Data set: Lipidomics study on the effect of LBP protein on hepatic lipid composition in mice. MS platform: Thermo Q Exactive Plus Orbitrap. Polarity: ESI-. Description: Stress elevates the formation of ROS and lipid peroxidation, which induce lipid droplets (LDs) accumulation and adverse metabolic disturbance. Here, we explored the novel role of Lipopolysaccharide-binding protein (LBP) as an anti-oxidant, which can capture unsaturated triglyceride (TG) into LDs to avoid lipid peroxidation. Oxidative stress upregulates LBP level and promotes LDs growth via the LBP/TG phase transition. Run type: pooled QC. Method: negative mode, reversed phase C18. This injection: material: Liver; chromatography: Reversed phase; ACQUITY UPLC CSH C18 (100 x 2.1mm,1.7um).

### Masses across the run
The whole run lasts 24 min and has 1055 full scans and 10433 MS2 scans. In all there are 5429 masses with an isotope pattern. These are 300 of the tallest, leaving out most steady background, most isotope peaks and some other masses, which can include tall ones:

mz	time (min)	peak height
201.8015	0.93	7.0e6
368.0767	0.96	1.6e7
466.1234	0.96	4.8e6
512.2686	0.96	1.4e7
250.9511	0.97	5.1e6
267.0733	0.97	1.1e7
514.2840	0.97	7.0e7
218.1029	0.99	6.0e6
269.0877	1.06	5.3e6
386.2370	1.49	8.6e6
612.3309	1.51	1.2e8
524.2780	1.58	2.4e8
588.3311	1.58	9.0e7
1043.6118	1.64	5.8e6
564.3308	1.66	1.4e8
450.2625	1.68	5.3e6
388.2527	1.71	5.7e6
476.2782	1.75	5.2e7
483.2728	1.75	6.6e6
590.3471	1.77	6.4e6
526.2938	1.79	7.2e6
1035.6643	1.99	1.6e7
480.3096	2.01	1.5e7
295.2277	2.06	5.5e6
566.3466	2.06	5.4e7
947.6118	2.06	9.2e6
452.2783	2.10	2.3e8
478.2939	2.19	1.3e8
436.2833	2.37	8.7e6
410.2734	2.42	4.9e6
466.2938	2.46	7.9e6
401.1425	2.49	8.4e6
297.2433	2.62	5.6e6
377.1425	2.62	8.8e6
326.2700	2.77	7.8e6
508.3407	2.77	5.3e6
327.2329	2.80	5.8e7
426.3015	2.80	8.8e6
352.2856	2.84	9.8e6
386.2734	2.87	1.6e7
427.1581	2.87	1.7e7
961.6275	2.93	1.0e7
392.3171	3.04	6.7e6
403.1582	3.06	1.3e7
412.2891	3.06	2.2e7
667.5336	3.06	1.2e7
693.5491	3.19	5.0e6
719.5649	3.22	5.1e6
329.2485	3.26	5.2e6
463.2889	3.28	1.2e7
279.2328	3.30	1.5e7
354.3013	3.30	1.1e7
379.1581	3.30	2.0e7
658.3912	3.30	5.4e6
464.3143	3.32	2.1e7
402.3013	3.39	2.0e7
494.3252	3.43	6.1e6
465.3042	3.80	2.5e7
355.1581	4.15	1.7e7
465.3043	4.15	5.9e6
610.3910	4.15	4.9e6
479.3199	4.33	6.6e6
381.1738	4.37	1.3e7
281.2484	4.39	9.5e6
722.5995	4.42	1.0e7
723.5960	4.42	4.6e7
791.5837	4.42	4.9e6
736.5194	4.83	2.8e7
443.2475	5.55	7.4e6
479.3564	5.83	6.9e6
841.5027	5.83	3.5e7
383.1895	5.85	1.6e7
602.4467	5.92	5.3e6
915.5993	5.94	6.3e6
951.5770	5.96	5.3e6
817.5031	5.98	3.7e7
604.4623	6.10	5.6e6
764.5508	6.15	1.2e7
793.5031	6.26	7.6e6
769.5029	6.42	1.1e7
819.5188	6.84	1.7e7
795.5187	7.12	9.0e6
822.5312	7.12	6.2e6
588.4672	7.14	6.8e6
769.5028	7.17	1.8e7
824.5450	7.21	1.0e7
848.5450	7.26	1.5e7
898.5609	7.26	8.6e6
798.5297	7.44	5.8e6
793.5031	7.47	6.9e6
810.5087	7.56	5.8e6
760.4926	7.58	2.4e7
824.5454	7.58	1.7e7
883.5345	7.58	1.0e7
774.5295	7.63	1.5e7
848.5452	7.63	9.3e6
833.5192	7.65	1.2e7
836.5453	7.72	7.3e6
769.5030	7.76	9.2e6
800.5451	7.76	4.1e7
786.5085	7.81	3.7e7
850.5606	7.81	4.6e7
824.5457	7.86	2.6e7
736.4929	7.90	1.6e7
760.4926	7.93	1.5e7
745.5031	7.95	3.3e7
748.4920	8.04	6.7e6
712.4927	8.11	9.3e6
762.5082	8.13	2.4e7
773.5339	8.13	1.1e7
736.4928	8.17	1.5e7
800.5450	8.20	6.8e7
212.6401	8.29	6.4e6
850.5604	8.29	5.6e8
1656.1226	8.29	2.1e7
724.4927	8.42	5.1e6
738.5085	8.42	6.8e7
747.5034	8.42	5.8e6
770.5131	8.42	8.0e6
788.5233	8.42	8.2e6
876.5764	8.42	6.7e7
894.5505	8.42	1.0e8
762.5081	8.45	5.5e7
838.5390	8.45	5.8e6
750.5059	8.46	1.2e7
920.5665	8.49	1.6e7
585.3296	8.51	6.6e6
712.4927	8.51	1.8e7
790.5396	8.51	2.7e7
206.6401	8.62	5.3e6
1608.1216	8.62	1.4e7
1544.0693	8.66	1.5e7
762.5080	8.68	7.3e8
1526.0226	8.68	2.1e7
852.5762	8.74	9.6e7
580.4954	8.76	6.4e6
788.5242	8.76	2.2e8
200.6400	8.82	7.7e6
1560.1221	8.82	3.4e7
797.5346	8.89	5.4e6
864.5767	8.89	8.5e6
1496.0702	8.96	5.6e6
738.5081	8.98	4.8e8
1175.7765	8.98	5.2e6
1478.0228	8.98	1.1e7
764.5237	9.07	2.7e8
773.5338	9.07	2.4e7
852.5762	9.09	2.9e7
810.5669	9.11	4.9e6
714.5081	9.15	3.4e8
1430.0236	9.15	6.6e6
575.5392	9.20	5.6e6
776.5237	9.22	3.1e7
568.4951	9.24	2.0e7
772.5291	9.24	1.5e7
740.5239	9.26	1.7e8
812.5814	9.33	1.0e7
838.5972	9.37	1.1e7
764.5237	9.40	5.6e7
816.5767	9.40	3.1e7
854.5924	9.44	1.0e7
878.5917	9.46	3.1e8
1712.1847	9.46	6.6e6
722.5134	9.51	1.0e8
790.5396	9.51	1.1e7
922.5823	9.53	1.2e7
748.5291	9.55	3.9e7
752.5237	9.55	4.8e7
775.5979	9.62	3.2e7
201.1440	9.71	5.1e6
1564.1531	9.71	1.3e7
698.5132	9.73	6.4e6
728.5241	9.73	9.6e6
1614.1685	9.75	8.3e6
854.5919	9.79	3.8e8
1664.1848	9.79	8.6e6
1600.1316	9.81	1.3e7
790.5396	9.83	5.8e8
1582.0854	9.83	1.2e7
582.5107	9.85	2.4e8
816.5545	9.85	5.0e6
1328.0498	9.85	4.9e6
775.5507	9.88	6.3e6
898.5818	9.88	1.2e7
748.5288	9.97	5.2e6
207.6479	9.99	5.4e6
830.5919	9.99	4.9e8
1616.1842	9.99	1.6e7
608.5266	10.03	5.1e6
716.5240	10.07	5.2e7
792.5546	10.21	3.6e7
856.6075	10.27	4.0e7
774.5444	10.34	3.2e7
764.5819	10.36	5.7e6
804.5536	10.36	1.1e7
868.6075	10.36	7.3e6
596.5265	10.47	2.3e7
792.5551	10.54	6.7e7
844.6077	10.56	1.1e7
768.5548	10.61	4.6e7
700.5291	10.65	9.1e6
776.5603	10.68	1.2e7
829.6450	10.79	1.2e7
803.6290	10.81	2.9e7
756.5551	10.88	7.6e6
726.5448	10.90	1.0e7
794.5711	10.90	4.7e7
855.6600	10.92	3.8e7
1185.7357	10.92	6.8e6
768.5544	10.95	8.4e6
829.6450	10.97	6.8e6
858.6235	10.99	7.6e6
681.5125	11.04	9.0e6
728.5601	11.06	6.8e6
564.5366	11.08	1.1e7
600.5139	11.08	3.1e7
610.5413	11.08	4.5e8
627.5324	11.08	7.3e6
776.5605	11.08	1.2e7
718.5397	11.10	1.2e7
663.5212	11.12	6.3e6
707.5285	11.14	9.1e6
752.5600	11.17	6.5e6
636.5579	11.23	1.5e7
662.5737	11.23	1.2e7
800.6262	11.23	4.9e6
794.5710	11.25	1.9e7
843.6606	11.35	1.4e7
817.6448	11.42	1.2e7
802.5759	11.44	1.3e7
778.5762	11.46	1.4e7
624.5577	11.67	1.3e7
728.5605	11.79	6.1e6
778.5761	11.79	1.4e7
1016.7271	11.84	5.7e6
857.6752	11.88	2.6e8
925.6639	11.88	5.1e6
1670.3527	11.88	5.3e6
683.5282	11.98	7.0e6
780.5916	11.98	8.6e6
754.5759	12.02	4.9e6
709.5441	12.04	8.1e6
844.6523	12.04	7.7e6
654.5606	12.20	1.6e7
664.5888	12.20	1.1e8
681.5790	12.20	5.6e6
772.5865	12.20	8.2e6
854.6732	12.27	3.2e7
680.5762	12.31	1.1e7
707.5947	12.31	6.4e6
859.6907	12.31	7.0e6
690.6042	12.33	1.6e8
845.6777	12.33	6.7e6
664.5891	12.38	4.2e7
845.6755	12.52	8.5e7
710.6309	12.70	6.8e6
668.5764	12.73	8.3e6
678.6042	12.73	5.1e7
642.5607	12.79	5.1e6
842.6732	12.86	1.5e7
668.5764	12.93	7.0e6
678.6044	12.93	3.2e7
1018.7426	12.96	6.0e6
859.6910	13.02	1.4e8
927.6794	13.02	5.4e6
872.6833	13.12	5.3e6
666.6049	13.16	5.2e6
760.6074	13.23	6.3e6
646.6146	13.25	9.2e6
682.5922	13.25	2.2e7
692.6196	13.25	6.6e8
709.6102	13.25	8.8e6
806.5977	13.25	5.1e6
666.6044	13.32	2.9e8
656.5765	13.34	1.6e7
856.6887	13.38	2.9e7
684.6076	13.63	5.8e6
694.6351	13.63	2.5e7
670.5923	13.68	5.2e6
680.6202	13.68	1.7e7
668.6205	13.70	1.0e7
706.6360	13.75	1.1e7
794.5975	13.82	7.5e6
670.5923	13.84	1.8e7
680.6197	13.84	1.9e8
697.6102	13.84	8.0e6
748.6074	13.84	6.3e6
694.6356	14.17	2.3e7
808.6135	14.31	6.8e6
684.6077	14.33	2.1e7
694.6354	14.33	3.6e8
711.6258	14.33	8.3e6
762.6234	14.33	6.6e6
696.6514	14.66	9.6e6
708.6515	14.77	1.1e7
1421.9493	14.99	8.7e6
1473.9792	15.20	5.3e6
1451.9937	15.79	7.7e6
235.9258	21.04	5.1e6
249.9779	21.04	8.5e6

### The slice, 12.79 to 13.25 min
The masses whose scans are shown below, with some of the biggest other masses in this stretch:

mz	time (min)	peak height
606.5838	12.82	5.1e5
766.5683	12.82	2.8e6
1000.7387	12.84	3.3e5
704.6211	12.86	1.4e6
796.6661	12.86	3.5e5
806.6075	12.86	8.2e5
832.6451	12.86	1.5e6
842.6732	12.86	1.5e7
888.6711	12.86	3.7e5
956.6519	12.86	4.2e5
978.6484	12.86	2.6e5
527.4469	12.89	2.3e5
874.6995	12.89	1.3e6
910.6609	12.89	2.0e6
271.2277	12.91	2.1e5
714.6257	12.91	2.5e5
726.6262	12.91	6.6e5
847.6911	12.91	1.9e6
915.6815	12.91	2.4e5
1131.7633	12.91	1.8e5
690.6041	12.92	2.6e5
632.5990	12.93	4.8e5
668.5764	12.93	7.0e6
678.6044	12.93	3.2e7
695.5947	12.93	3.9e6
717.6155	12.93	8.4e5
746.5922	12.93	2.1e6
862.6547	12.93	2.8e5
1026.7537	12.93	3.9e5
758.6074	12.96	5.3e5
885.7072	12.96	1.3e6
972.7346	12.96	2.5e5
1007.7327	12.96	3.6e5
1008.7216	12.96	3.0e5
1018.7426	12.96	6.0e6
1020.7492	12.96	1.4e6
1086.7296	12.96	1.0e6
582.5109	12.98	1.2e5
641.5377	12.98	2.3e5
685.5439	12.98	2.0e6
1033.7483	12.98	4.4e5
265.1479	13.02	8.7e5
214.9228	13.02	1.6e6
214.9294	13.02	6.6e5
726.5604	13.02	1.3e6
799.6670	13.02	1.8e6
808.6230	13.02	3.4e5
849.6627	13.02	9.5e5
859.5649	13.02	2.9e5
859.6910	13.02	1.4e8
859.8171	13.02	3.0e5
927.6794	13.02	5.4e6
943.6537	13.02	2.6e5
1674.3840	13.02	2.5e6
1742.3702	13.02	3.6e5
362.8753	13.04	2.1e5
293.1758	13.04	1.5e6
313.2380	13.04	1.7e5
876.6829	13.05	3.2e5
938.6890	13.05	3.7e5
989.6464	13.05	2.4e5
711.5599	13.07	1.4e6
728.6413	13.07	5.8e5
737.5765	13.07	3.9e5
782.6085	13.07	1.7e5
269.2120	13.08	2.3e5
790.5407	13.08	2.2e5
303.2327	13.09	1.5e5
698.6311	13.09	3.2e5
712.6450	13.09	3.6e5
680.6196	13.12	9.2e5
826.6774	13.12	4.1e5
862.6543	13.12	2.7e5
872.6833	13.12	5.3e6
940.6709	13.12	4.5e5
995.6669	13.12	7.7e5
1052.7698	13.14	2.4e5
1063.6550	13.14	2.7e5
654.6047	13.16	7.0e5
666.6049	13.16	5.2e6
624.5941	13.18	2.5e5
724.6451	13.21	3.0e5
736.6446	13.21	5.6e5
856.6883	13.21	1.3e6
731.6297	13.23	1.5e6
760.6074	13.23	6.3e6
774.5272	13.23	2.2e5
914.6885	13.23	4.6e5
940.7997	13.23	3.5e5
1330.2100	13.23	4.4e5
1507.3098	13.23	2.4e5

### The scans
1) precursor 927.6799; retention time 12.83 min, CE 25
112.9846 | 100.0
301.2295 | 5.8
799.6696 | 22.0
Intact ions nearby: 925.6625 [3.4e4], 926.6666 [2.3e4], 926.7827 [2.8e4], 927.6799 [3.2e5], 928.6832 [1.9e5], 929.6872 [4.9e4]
Composition C49H97N2NaO10P-; not identified further. This ion alone may not settle the call.
Fragment ions:
  799.6696 C46H92N2O6P-
  112.9846 C2H2NaO4-

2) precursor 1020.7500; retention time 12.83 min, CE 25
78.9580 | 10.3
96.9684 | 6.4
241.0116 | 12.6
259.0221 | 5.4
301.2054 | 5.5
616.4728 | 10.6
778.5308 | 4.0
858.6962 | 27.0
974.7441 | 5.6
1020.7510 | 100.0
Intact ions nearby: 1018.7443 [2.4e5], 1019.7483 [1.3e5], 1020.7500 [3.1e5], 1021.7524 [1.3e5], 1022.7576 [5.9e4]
Neutral losses: CH2O2 to 974.7441, C6H10O5 to 858.6962.

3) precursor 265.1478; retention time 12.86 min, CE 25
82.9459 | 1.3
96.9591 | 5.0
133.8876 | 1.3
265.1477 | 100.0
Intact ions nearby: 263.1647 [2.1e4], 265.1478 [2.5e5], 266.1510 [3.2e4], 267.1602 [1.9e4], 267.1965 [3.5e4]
Best ion formula, uncertain: C12H25O4S-.
Fragment ions:
  265.1477 C12H25O4S- (precursor)
  96.9591 HO4S-

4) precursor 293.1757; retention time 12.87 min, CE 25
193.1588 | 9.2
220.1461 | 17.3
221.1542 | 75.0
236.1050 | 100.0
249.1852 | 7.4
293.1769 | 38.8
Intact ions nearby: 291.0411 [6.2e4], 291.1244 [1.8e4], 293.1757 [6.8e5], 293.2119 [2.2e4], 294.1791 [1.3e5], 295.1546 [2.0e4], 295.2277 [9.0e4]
Composition C17H25O4-; not identified further.
Fragment ions:
  293.1769 C17H25O4- (precursor)
  249.1852 C16H25O2- (loss of CO2)
  236.1050 C13H16O4-•
  221.1542 C14H21O2- (loss of C3H4O2)
  220.1461 C14H20O2-•
  193.1588 C13H21O-

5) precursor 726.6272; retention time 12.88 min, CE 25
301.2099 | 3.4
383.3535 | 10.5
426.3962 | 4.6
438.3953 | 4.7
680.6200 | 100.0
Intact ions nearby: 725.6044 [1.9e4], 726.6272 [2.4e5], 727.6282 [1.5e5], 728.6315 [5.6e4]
Composition C43H84NO7-; not identified further.
Fragment ions:
  680.6200 C42H82NO5- (loss of CH2O2)
  438.3953 C27H52NO3-
  383.3535 C24H47O3-

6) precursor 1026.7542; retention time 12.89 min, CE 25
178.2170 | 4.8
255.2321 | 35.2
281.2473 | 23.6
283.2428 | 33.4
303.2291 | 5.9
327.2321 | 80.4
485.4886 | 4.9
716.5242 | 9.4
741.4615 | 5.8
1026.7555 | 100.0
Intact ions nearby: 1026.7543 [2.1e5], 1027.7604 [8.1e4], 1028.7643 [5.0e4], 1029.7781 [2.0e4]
Ion C61H105NO9P-, likely [M-H]- of C61H106NO9P; structure open.
Candidates for C61H106NO9P [M-H]-, with the chance of each:
  CCC=CCC=CCC=CCC=CCC=CCC=CCCC(=O)OC(COC(=O)CCCCCCCCCCCCCCC)COP(=O)(O)OCCNC(=O)CCCCCCCCCC=CCCCCCC 0.28
  CCC=CCC=CCC=CCC=CCC=CCC=CCCC(=O)OCC(COP(=O)(O)OCCNC(=O)CCCCCCCCCC=CCCCCCC)OC(=O)CCCCCCCCCCCCCCC 0.07
  CCC=CCC=CCC=CCC=CCC=CCC=CCCC(=O)OCC(COP(=O)(O)OCCNC(=O)CCCCCCCCCCCCCCC)OC(=O)CCCCCCCC=CCCCCCCCC 0.06
  CCC=CCC=CCC=CCC=CCC=CCC=CCCC(=O)OCC(COP(=O)(O)OCCNC(=O)CCCCCCC)OC(=O)CCCCCCCCCCCCCCCC=CCCCCCCCC 0.04
  CCC=CCC=CCC=CCC=CCC=CCC=CCCC(=O)OCC(COP(=O)(O)OCCNC(=O)CCCCCCCCC)OC(=O)CCCCCCCCCCCCCC=CCCCCCCCC 0.04
  other 0.51
Fragment ions:
  1026.7555 C61H105NO9P- (precursor)
  327.2321 C22H31O2-
  283.2428 C21H31-
  281.2473 C18H33O2-
  255.2321 C16H31O2-

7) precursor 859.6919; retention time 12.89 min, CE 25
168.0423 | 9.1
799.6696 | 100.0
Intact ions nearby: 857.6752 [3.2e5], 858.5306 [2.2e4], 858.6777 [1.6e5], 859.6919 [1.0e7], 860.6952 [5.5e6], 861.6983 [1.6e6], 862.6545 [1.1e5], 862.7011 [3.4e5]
Ion C48H96N2O8P-, likely [M+HCOO]- of C47H95N2O6P; structure open.
Fragment ions:
  799.6696 C46H92N2O6P- (loss of C2H4O2)
  168.0423 C4H11NO4P-

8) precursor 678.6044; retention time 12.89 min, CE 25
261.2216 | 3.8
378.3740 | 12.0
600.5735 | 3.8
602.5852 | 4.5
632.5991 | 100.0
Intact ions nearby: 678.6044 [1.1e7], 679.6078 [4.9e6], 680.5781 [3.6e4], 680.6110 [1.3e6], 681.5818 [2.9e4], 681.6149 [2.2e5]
Composition C42H80NO5-; not identified further.
Fragment ions:
  632.5991 C41H78NO3- (loss of CH2O2)
  378.3740 C25H48NO-

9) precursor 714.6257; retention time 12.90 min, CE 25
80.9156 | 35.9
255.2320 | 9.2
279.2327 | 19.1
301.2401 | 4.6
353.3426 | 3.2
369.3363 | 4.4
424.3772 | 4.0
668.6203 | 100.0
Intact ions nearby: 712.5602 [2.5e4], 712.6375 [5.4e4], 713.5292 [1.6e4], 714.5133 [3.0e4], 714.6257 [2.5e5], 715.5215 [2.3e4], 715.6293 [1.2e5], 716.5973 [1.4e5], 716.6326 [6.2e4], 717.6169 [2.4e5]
Composition C42H84NO7-; not identified further.
Fragment ions:
  668.6203 C41H82NO5- (loss of CH2O2)
  369.3363 C23H45O3-
  279.2327 C18H31O2-
  255.2320 C16H31O2-

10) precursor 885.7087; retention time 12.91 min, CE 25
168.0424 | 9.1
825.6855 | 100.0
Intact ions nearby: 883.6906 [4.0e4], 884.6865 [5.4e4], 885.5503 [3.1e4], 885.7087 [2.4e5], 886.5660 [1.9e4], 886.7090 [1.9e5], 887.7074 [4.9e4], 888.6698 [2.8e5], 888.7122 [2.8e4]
SM 44:2;O2, C49H97N2O6P, [M+HCOO]-; sphingomyelin by its class-specific fragments.
Fragment ions:
  825.6855 C48H94N2O6P- (loss of C2H4O2)
  168.0424 C4H11NO4P-

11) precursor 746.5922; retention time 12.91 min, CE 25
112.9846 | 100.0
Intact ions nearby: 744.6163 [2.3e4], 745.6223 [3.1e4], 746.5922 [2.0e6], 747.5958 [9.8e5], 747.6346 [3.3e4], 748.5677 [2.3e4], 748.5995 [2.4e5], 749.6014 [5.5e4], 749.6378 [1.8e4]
Comes out with scan 8, and together they fit one molecule, C41H79NO3, as [M+HCOO]- there and [M+HCOO+HCOONa]- here. That would make the ion C43H81NNaO7-.
Fragment ions:
  112.9846 C2H2NaO4-

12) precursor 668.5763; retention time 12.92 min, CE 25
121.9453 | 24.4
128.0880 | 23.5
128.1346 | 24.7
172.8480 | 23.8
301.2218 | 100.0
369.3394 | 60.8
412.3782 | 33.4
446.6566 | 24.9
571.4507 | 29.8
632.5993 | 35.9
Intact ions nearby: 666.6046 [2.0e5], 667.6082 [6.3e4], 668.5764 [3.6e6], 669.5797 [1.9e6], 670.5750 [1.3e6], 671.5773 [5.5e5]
Elutes with scan 8, and together they fit one molecule, C41H79NO3, as [M+HCOO]- there and [M+Cl]- here. The ion is then C41H79ClNO3-.

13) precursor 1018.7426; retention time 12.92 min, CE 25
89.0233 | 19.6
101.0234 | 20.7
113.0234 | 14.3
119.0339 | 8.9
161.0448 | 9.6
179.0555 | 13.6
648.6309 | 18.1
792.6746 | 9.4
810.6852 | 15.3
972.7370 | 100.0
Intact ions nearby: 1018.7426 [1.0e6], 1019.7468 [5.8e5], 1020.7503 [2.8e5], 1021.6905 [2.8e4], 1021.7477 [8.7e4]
Composition C55H104NO15-; not identified further. Class: Sphingolipids.
Fragment ions:
  972.7370 C54H102NO13- (loss of CH2O2)
  648.6309 C42H82NO3-
  179.0555 C6H11O6-
  161.0448 C6H9O5-
  119.0339 C4H7O4-
  113.0234 C5H5O3-
  101.0234 C4H5O3-
  89.0233 C3H5O3-

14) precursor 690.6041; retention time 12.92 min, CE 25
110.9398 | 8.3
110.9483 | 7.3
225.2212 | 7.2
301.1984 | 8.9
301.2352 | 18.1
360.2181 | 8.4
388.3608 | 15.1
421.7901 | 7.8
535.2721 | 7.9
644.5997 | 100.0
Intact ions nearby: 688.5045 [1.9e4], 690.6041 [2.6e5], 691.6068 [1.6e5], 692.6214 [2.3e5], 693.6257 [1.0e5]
Best ion formula, uncertain: C43H80NO5-.
Fragment ions:
  644.5997 C42H78NO3- (loss of CH2O2)

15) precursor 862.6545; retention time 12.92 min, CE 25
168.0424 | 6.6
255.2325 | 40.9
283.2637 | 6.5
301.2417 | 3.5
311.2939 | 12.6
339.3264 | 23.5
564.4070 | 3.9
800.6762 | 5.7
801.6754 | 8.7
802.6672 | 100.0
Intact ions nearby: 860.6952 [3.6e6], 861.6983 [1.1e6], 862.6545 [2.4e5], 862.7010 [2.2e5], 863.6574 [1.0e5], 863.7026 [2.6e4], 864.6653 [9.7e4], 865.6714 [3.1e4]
Best ion formula, uncertain: C47H93NO10P-. Class: Glycerophospholipids.
Fragment ions:
  339.3264 C22H43O2-
  283.2637 C18H35O2-
  255.2325 C16H31O2-
  168.0424 C4H11NO4P-

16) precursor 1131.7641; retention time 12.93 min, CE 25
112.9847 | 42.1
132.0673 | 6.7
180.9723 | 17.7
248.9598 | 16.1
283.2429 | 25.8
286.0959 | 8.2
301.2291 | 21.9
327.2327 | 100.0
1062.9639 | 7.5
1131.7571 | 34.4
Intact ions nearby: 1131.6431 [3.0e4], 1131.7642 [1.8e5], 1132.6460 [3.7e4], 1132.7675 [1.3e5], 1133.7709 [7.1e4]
Best ion formula, uncertain: C68H108O11P-.
Fragment ions:
  1131.7571 C68H108O11P- (precursor)
  327.2327 C22H31O2-
  283.2429 C21H31-

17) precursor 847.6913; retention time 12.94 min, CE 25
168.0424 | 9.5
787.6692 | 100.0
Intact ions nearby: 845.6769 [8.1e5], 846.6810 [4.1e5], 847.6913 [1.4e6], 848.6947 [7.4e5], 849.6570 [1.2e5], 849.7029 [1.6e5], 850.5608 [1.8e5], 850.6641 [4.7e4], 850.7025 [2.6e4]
[M+HCOO]- of SM 41:0;O2, C46H95N2O6P.
Fragment ions:
  787.6692 C45H92N2O6P- (loss of C2H4O2)
  168.0424 C4H11NO4P-

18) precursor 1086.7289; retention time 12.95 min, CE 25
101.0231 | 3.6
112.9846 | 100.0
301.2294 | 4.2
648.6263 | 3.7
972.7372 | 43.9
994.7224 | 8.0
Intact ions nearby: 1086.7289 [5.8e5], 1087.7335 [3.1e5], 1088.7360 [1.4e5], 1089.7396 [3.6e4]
Appears at about the same time as scan 13, and together they fit one molecule, C54H103NO13, as [M+HCOO]- there and [M+HCOO+HCOONa]- here. So this ion is probably C56H105NNaO17-.
Fragment ions:
  972.7372 C54H102NO13-
  112.9846 C2H2NaO4-

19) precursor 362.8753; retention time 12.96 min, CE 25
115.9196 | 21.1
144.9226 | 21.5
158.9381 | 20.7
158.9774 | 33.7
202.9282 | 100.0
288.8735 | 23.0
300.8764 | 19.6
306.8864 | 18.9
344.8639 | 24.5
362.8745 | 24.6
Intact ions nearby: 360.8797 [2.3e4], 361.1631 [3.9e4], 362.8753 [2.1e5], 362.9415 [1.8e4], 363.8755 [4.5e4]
Likely inorganic or metal-containing ion.

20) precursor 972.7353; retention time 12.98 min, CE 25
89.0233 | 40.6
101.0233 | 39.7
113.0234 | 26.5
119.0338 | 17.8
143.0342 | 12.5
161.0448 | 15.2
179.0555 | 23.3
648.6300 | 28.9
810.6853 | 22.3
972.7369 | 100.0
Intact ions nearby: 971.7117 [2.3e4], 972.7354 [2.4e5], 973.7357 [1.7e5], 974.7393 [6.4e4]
Elutes with scan 13, and together they fit one molecule, C54H103NO13, as [M+HCOO]- there and [M-H]- here. So this ion is probably C54H102NO13-.
Fragment ions:
  972.7369 C54H102NO13- (precursor)
  648.6300 C42H82NO3-
  179.0555 C6H11O6-
  161.0448 C6H9O5-
  143.0342 C6H7O4-
  113.0234 C5H5O3-

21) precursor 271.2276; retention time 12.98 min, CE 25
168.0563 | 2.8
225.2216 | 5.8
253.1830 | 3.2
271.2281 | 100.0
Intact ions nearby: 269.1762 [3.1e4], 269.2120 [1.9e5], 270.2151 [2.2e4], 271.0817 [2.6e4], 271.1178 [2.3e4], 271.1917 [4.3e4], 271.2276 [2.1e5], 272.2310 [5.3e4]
Best ion formula, uncertain: C16H31O3-.

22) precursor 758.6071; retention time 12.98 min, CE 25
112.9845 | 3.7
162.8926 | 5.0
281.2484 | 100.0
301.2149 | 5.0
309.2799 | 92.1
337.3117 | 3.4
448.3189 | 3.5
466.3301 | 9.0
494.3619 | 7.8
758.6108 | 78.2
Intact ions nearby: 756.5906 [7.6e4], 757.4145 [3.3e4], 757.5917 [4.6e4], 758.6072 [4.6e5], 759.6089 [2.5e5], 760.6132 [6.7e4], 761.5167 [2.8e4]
Lipid PE O-38:1 (C43H86NO7P, [M-H]-), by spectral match.
Fragment ions:
  758.6108 C43H85NO7P- (precursor)
  494.3619 C25H53NO6P-
  466.3301 C23H49NO6P-
  448.3189 C23H47NO5P-
  337.3117 C22H41O2-
  309.2799 C20H37O2-
  281.2484 C18H33O2-

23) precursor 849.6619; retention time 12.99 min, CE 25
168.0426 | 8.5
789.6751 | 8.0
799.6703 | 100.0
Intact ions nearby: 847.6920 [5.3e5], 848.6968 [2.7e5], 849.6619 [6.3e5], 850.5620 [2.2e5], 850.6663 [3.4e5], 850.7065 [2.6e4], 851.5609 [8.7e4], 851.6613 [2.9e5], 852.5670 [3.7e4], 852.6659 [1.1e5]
Elutes with scan 7, and the two masses fit one molecule, C47H95N2O6P, as [M+HCOO]- there and [M+Cl]- here. That would make the ion C47H95ClN2O6P-.

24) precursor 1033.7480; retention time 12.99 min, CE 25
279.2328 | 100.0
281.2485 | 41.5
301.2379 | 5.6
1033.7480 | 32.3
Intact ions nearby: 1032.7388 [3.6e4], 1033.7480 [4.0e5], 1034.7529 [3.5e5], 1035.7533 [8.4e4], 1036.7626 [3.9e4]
Ion C60H106O11P-, likely [M-H]- of C60H107O11P; structure open. Class: Glycerophospholipids.
Candidates for C60H107O11P [M-H]-, with the chance of each:
  CCCCCC=CCC=CCCCCCCCC(=O)OC(CO)COP(=O)(O)OCC(COC(=O)CCCCCCCC=CCCCCCCCC)OC(=O)CCCCCCCC=CCC=CCCCCC 0.12
  CCCC=CCC=CCCCCCCCC(=O)OCC(COP(=O)(O)OCC(CO)OC(=O)CCCCCCCC=CCC=CCCCCC)OC(=O)CCCCCCCCCC=CCCCCCCCC 0.07
  CCCCC=CCCCCCCCC(=O)OC(CO)COP(=O)(O)OCC(COC(=O)CCCCCCCC=CCC=CCCCCC)OC(=O)CCCCCCCCCCCC=CCC=CCCCCC 0.03
  other 0.78
Fragment ions:
  1033.7480 C60H106O11P- (precursor)
  301.2379 C17H33O4-
  281.2485 C18H33O2-
  279.2328 C18H31O2-

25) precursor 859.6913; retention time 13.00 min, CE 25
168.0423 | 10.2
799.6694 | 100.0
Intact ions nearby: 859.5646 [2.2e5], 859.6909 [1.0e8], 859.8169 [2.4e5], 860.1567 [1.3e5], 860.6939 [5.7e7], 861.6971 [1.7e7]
Ion C48H96N2O8P-, likely [M+HCOO]- of C47H95N2O6P; structure open.
Fragment ions:
  799.6694 C46H92N2O6P- (loss of C2H4O2)
  168.0423 C4H11NO4P-

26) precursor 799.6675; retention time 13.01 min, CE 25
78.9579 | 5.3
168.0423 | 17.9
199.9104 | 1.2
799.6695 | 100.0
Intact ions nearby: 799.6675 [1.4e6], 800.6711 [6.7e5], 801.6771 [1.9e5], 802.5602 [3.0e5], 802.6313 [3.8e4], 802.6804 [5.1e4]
Appears at about the same time as scan 7, which has this ion among its fragments, so it may be a piece formed before the scan. From this scan alone: Ion C46H92N2O6P-, likely [M-H]- of C46H93N2O6P; structure open.
Fragment ions:
  799.6695 C46H92N2O6P- (precursor)
  168.0423 C4H11NO4P-

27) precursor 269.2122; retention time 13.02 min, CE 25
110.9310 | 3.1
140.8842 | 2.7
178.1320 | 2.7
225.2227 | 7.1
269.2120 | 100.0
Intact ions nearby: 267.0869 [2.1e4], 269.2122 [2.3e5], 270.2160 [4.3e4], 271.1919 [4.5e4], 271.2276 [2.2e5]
Best ion formula, uncertain: C16H29O3-.

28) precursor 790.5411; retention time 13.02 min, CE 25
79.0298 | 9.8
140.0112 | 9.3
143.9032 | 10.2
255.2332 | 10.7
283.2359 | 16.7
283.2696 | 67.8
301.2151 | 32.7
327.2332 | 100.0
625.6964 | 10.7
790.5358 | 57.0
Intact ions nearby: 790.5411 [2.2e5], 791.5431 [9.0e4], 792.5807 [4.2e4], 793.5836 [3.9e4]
Composition C45H77NO8P-; not identified further. This scan alone may not settle the call.

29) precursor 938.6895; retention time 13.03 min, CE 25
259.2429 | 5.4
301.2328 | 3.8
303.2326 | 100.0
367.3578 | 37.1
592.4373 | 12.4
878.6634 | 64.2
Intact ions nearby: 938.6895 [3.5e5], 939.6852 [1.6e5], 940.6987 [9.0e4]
Level 3: PC 20:4_24:0 | C52H96NO8P | [M+HCOO]-.
Fragment ions:
  878.6634 C51H93NO8P- (loss of C2H4O2)
  367.3578 C24H47O2-
  303.2326 C20H31O2-
  259.2429 C19H31-

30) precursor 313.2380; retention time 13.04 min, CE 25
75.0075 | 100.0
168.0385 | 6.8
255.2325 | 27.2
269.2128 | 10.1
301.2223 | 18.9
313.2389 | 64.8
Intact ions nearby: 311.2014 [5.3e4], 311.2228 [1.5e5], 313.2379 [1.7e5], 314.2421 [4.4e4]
Best ion formula, uncertain: C18H33O4-.

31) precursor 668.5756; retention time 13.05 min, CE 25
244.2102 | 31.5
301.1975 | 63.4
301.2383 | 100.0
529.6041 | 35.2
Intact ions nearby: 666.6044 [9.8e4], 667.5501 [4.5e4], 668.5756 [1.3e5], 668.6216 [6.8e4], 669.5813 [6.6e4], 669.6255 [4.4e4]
Appears at about the same time as scan 8, and the two masses fit one molecule, C41H79NO3, as [M+HCOO]- there and [M+Cl]- here. So this ion is probably C41H79ClNO3-.

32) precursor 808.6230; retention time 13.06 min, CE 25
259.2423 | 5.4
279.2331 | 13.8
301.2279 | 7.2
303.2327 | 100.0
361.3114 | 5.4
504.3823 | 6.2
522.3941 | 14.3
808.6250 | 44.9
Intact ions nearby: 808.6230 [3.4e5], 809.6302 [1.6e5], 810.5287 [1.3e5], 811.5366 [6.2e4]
Ion C47H87NO7P-, likely [M-H]- of C47H88NO7P; structure open.
Fragment ions:
  808.6250 C47H87NO7P- (precursor)
  504.3823 C27H55NO5P-
  361.3114 C24H41O2-
  303.2327 C20H31O2-
  279.2331 C18H31O2-
  259.2423 C19H31-

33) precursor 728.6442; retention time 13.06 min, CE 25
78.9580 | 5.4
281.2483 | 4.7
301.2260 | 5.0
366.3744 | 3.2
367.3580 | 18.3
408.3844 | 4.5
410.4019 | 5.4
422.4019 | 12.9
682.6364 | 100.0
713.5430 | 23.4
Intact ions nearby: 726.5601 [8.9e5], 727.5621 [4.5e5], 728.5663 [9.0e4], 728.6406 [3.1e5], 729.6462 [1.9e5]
Best ion formula, uncertain: C43H86NO7-. This scan alone may not settle the call.
Fragment ions:
  682.6364 C42H84NO5- (loss of CH2O2)
  408.3844 C26H50NO2-
  367.3580 C24H47O2-
  281.2483 C18H33O2-

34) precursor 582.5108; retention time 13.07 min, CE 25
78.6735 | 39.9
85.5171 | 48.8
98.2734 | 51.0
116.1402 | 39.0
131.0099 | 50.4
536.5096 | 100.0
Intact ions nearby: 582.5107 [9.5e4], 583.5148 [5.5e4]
Composition C35H68NO5-; not identified further. Some main peaks are unassigned, so the spectrum may be mixed.

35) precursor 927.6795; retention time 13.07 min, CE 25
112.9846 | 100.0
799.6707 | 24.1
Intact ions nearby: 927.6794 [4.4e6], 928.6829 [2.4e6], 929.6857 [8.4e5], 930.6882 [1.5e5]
Elutes with scan 7, and the two masses fit one molecule, C47H95N2O6P, as [M+HCOO]- there and [M+HCOO+HCOONa]- here. So this ion is probably C49H97N2NaO10P-.
Fragment ions:
  799.6707 C46H92N2O6P-
  112.9846 C2H2NaO4-

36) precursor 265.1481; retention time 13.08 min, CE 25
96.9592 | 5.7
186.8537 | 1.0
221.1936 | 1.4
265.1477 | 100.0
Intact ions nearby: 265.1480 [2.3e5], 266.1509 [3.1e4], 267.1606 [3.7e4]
Likely Dodecyl sulfate, CCCCCCCCCCCCOS(=O)(=O)O or a close isomer (C12H26O4S, [M-H]-). Class: Organic sulfuric acids and derivatives. This scan alone may not settle the call.
Fragment ions:
  265.1477 C12H25O4S- (precursor)
  96.9592 HO4S-

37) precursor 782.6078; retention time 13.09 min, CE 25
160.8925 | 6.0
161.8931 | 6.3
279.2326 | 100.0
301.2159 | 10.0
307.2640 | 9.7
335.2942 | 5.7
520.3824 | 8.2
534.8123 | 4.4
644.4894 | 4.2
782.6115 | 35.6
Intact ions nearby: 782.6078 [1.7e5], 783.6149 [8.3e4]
Ion C45H85NO7P-, likely [M-H]- of C45H86NO7P; structure open.
Fragment ions:
  782.6115 C45H85NO7P- (precursor)
  307.2640 C20H35O2-
  279.2326 C18H31O2-

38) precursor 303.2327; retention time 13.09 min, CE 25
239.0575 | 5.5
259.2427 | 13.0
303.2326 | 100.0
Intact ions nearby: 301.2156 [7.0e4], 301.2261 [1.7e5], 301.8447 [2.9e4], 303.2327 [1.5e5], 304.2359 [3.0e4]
Best ion formula, uncertain: C20H31O2-. This scan alone may not settle the call.
Fragment ions:
  303.2326 C20H31O2- (precursor)
  259.2427 C19H31- (loss of CO2)

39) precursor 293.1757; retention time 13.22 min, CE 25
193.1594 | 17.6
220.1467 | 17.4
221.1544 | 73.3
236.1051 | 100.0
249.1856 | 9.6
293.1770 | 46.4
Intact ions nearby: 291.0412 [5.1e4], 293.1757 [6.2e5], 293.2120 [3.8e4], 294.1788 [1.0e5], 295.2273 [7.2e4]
Composition C17H25O4-; not identified further.
Fragment ions:
  293.1770 C17H25O4- (precursor)
  249.1856 C16H25O2- (loss of CO2)
  236.1051 C13H16O4-•
  221.1544 C14H21O2- (loss of C3H4O2)
  220.1467 C14H20O2-•
  193.1594 C13H21O-

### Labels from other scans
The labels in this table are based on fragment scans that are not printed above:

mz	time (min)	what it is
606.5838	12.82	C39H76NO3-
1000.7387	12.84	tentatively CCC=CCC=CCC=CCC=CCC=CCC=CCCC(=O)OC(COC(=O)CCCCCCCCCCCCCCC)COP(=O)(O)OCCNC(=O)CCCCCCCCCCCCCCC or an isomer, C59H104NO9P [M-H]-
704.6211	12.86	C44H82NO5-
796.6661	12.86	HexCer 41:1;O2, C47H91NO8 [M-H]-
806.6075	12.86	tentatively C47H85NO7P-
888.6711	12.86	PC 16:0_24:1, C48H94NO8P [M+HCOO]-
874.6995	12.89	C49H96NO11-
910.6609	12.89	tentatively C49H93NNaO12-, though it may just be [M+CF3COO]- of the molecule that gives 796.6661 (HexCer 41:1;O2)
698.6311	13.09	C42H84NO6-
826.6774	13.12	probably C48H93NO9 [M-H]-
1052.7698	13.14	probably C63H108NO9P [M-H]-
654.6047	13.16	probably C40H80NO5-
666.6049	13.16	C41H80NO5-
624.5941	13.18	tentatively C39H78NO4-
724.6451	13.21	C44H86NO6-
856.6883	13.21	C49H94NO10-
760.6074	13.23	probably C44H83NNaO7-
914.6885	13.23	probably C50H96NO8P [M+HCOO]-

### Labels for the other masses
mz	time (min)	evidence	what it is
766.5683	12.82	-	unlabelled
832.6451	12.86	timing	probably [M+Cl]- of the molecule that gives 796.6661 (HexCer 41:1;O2)
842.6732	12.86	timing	probably [M+HCOO]- of the molecule that gives 796.6661 (HexCer 41:1;O2)
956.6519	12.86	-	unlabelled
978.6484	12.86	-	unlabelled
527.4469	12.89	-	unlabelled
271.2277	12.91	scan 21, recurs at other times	tentatively C16H31O3- (perhaps background, or a peak's tail)
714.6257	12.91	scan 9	C42H84NO7-
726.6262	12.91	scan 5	C43H84NO7-
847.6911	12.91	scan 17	SM 41:0;O2, C46H95N2O6P [M+HCOO]-
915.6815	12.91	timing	probably [M+HCOO+HCOONa]- of the molecule that gives 847.6911 (SM 41:0;O2)
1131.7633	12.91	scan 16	tentatively C68H108O11P-
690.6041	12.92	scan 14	tentatively C43H80NO5-
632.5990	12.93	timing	probably [M-H]- of the molecule that gives 678.6044 (C41H79NO3)
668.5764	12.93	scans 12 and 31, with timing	probably [M+Cl]- of the molecule that gives 678.6044 (C41H79NO3)
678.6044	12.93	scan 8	C42H80NO5-, which with 632.5990, 668.5764, 695.5947 and 746.5922 fits [M+HCOO]- of C41H79NO3
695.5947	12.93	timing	probably [M+NO3]- of the molecule that gives 678.6044 (C41H79NO3)
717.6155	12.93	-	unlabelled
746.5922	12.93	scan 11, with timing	probably [M+HCOO+HCOONa]- of the molecule that gives 678.6044 (C41H79NO3)
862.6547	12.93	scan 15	tentatively C47H93NO10P-
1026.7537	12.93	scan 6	probably C61H106NO9P [M-H]-
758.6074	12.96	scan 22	putatively PE O-38:1, C43H86NO7P [M-H]-
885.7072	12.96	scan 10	SM 44:2;O2, C49H97N2O6P [M+HCOO]-
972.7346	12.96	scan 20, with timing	probably [M-H]- of the molecule that gives 1018.7426 (C54H103NO13)
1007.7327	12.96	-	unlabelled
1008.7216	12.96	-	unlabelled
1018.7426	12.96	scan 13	C55H104NO15-, which with 972.7346 and 1086.7296 fits [M+HCOO]- of C54H103NO13
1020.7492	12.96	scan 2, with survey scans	probably an isotope peak of 1018.7426
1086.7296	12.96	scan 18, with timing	probably [M+HCOO+HCOONa]- of the molecule that gives 1018.7426 (C54H103NO13)
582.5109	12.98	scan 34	probably C35H68NO5- (the spectrum may be mixed)
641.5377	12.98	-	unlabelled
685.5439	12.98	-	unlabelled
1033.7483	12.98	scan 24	probably C60H107O11P [M-H]-
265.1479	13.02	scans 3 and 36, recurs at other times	likely Dodecyl sulfate or an isomer, C12H26O4S [M-H]-, usually a lab contaminant (perhaps background, or a peak's tail)
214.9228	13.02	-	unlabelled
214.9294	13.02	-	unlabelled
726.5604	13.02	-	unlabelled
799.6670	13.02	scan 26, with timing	C46H92N2O6P-, probably an in-source fragment of the molecule that gives 859.6910 (C47H95N2O6P)
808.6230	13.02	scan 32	probably C47H88NO7P [M-H]-
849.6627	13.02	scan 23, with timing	probably [M+Cl]- of the molecule that gives 859.6910 (C47H95N2O6P)
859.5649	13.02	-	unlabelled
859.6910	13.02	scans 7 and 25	probably C47H95N2O6P [M+HCOO]-
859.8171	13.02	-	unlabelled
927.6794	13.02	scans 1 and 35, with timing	probably [M+HCOO+HCOONa]- of the molecule that gives 859.6910 (C47H95N2O6P)
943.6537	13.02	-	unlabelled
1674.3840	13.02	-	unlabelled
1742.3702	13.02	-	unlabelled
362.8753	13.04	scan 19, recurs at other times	probably an inorganic or metal-containing ion (perhaps background, or a peak's tail)
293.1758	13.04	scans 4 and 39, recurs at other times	C17H25O4- (perhaps background, or a peak's tail)
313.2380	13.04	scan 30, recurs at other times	tentatively C18H33O4- (perhaps background, or a peak's tail)
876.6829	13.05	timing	probably [M+NO3]- of the molecule that gives 859.6910 (C47H95N2O6P)
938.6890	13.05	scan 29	PC 20:4_24:0, C52H96NO8P [M+HCOO]-
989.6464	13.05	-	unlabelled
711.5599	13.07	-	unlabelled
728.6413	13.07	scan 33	tentatively C43H86NO7-
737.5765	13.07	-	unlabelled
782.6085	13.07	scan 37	probably C45H86NO7P [M-H]-
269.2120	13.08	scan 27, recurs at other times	tentatively C16H29O3- (perhaps background, or a peak's tail)
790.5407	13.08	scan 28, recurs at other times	probably C45H77NO8P- (perhaps background, or a peak's tail)
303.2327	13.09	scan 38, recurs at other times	tentatively C20H31O2- (perhaps background, or a peak's tail)
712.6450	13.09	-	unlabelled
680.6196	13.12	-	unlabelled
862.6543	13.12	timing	probably [M+Cl]- of the molecule that gives 826.6774 (C48H93NO9)
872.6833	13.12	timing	probably [M+HCOO]- of the molecule that gives 826.6774 (C48H93NO9)
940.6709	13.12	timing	probably [M+CF3COO]- of the molecule that gives 826.6774 (C48H93NO9)
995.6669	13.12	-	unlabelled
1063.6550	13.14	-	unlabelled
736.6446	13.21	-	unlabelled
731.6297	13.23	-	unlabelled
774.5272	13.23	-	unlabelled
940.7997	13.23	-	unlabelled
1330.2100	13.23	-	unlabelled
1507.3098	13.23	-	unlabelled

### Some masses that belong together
- At 12.86 min, 3 masses probably come from one molecule, HexCer 41:1;O2 (C47H91NO8): 796.6661 [M-H]-, 842.6732 [M+HCOO]- and 832.6451 [M+Cl]-.
- At 12.91 min, 2 masses probably come from one molecule, SM 41:0;O2 (C46H95N2O6P): 847.6911 [M+HCOO]- and 915.6815 [M+HCOO+HCOONa]-.
- At 12.93 min, 5 masses probably come from one molecule, C41H79NO3: 678.6044 [M+HCOO]-, 632.5990 [M-H]-, 668.5764 [M+Cl]-, 695.5947 [M+NO3]- and 746.5922 [M+HCOO+HCOONa]-.
- At 12.96 min, 3 masses probably come from one molecule, C54H103NO13: 1018.7426 [M+HCOO]-, 972.7346 [M-H]- and 1086.7296 [M+HCOO+HCOONa]-.
- At 13.02 min, 5 masses probably come from one molecule, C47H95N2O6P: 859.6910 [M+HCOO]-, 849.6627 [M+Cl]-, 876.6829 [M+NO3]-, 927.6794 [M+HCOO+HCOONa]- and 799.6670 fragment.
- At 13.12 min, 4 masses probably come from one molecule, C48H93NO9: 826.6774 [M-H]-, 872.6833 [M+HCOO]-, 862.6543 [M+Cl]- and 940.6709 [M+CF3COO]-.